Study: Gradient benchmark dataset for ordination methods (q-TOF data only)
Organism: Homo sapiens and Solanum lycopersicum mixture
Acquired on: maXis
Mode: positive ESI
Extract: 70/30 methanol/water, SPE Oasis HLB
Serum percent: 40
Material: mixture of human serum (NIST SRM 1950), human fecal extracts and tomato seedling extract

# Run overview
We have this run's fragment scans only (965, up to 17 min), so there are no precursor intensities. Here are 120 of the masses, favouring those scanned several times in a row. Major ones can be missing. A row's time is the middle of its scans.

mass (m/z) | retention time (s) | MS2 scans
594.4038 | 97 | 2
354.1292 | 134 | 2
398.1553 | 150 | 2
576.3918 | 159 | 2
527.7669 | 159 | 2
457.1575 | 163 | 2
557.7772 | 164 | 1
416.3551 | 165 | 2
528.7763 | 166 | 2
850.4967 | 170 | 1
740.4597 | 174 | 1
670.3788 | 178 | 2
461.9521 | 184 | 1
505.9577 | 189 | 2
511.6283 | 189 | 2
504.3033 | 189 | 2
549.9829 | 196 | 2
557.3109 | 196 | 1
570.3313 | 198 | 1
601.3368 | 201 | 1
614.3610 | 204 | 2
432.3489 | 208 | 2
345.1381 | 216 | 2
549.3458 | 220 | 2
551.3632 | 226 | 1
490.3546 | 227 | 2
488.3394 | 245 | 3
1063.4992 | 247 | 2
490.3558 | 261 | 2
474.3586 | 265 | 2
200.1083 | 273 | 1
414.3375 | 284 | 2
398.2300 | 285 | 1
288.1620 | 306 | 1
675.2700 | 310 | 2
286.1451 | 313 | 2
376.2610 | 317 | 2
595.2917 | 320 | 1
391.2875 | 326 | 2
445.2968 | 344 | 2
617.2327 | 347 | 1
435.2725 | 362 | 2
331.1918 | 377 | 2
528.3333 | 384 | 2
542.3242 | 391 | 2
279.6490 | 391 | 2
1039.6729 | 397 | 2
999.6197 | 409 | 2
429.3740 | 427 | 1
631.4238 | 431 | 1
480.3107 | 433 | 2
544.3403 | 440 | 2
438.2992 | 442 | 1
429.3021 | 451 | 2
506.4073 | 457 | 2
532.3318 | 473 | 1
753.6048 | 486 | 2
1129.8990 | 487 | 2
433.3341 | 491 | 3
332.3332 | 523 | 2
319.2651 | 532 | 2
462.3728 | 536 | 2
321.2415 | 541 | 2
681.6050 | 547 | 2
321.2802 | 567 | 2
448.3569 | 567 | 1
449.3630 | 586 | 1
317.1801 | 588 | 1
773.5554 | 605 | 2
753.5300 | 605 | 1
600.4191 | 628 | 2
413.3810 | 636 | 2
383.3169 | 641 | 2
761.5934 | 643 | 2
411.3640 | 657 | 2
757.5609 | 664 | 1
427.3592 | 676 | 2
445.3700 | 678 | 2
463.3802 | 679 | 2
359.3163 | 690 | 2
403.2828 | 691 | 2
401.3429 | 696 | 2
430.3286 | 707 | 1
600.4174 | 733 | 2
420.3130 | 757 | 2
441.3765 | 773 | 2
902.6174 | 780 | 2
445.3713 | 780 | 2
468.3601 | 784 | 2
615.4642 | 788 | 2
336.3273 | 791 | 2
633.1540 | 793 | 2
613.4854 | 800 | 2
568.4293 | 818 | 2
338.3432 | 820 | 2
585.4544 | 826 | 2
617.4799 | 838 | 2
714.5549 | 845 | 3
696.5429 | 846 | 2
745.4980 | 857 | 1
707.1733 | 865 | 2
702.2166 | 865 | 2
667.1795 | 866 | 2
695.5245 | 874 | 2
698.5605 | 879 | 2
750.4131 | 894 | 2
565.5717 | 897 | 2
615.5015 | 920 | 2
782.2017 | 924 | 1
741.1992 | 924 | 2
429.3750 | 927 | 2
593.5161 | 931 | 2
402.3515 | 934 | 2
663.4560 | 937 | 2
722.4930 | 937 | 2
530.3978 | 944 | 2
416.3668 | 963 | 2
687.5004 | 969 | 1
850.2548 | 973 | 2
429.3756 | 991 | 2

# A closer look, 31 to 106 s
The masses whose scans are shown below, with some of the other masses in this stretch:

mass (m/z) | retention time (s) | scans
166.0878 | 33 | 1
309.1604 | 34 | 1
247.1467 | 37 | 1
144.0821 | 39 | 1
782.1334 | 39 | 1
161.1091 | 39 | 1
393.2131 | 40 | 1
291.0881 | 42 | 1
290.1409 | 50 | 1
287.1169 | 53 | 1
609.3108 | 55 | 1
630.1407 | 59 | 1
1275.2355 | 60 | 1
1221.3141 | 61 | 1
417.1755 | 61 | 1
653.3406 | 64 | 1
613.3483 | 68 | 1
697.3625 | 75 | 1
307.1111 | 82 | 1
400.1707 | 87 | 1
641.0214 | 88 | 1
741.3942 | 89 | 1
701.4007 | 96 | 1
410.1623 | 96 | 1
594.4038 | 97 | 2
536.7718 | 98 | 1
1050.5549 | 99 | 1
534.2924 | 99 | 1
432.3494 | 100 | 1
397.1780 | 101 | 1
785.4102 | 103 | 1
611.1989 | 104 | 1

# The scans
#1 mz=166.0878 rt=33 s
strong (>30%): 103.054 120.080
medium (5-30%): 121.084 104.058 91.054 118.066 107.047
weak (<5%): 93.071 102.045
C9H12NO2+; most likely C9H11NO2 as [M+H]+. No structure assigned. A better scan would help confirm this. Estimated probability 0.79.
Structure candidates for C9H11NO2 [M+H]+, most likely first:
24% Phenylalanine, NC(Cc1ccccc1)C(=O)O
76% none of these
Fragment ions:
120.080 C8H10N+ (loss of CH2O2)
103.054 C8H7+ (loss of CH5NO2)
91.054 C7H7+ (loss of C2H5NO2)

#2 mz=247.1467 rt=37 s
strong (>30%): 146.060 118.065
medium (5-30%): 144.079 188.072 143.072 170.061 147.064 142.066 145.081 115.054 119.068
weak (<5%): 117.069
Losses from the precursor: C3H9N to 188.072. Small ions: 115.054 C9H7+. No formula scored well. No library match.

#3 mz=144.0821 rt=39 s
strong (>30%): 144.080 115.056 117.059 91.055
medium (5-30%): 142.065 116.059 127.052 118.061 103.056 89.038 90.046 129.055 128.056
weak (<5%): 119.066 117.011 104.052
Ion formula probably C10H10N+. A better scan would help confirm this.

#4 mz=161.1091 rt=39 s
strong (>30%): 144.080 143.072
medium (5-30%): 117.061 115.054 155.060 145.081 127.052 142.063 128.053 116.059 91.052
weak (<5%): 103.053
No formula scored well. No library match.

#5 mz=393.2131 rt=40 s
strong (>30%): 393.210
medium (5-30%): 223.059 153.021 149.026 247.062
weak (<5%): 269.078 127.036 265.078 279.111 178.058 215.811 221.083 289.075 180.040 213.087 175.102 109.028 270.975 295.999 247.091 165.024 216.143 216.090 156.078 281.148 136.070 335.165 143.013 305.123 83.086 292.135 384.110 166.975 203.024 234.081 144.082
Small ions: 144.082 C10H10N+, 83.086 C6H11+. No formula scored well. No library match.

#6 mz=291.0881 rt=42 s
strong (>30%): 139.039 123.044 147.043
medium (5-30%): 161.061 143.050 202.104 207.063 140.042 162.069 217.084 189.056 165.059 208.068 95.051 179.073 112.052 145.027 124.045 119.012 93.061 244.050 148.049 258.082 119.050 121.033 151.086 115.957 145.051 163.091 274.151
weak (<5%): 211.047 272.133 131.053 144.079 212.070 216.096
Tentatively epicatechin, Oc1cc(O)c2c(c1)OC(c1ccc(O)c(O)c1)C(O)C2 (C15H14O6, [M+H]+). Estimated probability 0.58. Class: Flavonoids.
Structure candidates for C15H14O6 [M+H]+, most likely first:
58% epicatechin, Oc1cc(O)c2c(c1)OC(c1ccc(O)c(O)c1)C(O)C2
6% 3`,4,4`,5,7-Pentahydroxyflavan, Oc1cc(O)c2c(c1)OC(c1ccc(O)c(O)c1)CC2O
36% none of these
Fragment ions:
189.056 C11H9O3+
145.051 C6H9O4+
143.050 C10H7O+
139.039 C7H7O3+
123.044 C7H7O2+
119.050 C8H7O+

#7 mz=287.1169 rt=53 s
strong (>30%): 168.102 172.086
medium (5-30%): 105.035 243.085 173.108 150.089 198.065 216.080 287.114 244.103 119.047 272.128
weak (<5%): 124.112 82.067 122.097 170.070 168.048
Ion formula probably C14H15N4O3+. A better scan would help confirm this.

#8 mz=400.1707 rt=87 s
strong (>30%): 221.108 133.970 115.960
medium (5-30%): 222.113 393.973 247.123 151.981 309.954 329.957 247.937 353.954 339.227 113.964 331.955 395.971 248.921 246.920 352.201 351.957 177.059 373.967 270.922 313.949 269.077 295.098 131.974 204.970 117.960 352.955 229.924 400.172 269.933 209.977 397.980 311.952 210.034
Likely Quetiapine Sulfoxide, [O-][S+]1c2ccccc2N=C(N2CCN(CCOCCO)CC2)c2ccccc21 or a close isomer (C21H25N3O3S, [M+H]+). Estimated probability 0.89. Class: Benzothiazepines.
Structure candidates for C21H25N3O3S [M+H]+, most likely first:
44% Quetiapine Sulfoxide, [O-][S+]1c2ccccc2N=C(N2CCN(CCOCCO)CC2)c2ccccc21
7% [O-][N+]1(CCOCCO)CCN(C2=Nc3ccccc3Sc3ccccc32)CC1
49% none of these
Fragment ions:
400.172 C21H26N3O3S+ (precursor)
352.201 C21H26N3O2+ (loss of OS)
247.123 C17H15N2+
221.108 C15H13N2+
177.059 C7H13O3S+
117.960 C2NO3S+
113.964 C3NO2S+

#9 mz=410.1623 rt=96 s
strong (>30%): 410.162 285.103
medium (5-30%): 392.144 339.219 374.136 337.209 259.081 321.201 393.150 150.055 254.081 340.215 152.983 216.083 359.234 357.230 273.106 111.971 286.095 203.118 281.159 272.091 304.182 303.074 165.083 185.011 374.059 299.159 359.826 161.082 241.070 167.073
Composition C23H24NO6+; not identified further. A better scan would help confirm this.

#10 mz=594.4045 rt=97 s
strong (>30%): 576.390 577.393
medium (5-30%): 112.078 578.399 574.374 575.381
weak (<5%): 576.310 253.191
C33H56NO8+; most likely C33H55NO8 as [M+H]+. No structure assigned. Estimated probability 0.87. Class: Steroids and steroid derivatives. A better scan would help confirm this.
Structure candidates for C33H55NO8 [M+H]+, most likely first:
16% CC1CNC2(OC3CC4C5CCC6CC(OC7OC(CO)C(O)C(O)C7O)CCC6(C)C5CCC4(C)C3C2C)C(O)C1 (in silico)
84% none of these
Fragment ions:
576.390 C33H54NO7+ (loss of H2O)

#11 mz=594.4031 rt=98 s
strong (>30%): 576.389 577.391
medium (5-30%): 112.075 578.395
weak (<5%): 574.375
C33H56NO8+; most likely C33H55NO8 as [M+H]+. No structure assigned. Estimated probability 0.87. Class: Steroids and steroid derivatives. A better scan would help confirm this.
Structure candidates for C33H55NO8 [M+H]+, most likely first:
16% CC1CNC2(OC3CC4C5CCC6CC(OC7OC(CO)C(O)C(O)C7O)CCC6(C)C5CCC4(C)C3C2C)C(O)C1 (in silico)
84% none of these
Fragment ions:
576.389 C33H54NO7+ (loss of H2O)
112.075 C6H10NO+

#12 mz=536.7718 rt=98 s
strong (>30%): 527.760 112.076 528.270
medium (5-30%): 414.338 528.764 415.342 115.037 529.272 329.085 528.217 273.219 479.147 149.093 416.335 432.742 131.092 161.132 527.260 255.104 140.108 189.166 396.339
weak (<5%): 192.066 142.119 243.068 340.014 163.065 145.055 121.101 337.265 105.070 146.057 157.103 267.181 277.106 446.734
Small ions: 161.132 C12H17+, 140.108 C8H14NO+. No formula scored well. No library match.

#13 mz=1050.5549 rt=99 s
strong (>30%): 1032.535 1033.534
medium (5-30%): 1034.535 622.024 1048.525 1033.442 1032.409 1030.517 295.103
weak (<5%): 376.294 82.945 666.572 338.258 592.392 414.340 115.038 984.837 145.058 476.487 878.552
C50H84NO22+; most likely C50H83NO22 as [M+H]+. No structure assigned. Estimated probability 0.87. Class: Steroids and steroid derivatives. A better scan would help confirm this.
Structure candidates for C50H83NO22 [M+H]+, most likely first:
15% Lycoperoside H, CC1CNC2C(C)C3C(CC4C5CCC6CC(OC7OC(CO)C(OC8OC(CO)C(O)C(OC9OCC(O)C(O)C9O)C8OC8OC(CO)C(O)C(O)C8O)C(O)C7O)CCC6(C)C5CCC43C)OC2(O)C1
12% CC1CNC2(OC3CC4C5CCC6CC(OC7OC(CO)C(OC8OC(CO)C(O)C(OC9OCC(O)C(O)C9O)C8OC8OC(CO)C(O)C(O)C8O)C(O)C7O)CCC6(C)C5CCC4(C)C3C2C)C(O)C1 (in silico)
73% none of these
Fragment ions:
1032.535 C50H82NO21+ (loss of H2O)
878.552 C44H80NO16+
295.103 C11H19O9+

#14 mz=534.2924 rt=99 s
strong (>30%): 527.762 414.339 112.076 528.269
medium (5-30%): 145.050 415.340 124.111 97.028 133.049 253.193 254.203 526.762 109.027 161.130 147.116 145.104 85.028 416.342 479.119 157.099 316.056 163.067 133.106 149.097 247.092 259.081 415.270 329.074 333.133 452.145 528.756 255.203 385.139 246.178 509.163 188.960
Small ions: 149.097 C10H13O+, 147.116 C11H15+, 124.111 C8H14N+, 112.076 C6H10NO+, 85.028 C4H5O2+. No formula scored well. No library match.

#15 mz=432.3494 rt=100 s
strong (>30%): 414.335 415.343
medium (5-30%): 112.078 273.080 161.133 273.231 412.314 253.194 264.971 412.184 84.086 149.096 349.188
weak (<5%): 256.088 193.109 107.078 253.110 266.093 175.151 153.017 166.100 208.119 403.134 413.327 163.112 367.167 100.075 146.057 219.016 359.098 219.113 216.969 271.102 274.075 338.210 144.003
Ion formula probably C27H46NO3+.

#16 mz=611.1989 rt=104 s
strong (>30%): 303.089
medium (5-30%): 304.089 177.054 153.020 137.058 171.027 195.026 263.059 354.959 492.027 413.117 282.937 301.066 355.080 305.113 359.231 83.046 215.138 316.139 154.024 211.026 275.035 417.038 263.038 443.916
Composition C28H35O15+; not identified further. A better scan would help confirm this.

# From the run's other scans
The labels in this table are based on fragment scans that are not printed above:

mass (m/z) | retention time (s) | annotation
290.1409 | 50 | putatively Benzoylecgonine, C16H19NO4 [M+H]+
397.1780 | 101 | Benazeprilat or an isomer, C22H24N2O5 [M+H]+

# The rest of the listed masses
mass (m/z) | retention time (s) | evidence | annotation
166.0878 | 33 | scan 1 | probably C9H11NO2 [M+H]+
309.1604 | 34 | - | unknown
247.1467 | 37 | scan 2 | unknown
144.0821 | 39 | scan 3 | tentatively C10H10N+
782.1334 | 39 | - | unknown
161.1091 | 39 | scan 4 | unknown
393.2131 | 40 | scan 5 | unknown
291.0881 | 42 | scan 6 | tentatively epicatechin, C15H14O6 [M+H]+
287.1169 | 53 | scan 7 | tentatively C14H15N4O3+
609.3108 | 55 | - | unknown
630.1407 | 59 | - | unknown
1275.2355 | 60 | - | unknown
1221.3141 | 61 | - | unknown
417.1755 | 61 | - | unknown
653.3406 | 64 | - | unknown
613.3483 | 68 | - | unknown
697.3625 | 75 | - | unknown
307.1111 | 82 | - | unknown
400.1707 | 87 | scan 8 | likely Quetiapine Sulfoxide or an isomer, C21H25N3O3S [M+H]+
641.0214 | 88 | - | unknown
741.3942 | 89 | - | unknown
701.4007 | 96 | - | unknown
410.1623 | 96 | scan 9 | probably C23H24NO6+
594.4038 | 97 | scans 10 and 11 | probably C33H55NO8 [M+H]+
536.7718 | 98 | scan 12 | unknown
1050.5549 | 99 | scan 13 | probably C50H83NO22 [M+H]+
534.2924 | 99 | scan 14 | unknown
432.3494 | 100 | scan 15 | tentatively C27H46NO3+
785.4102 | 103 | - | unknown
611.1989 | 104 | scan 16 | probably C28H35O15+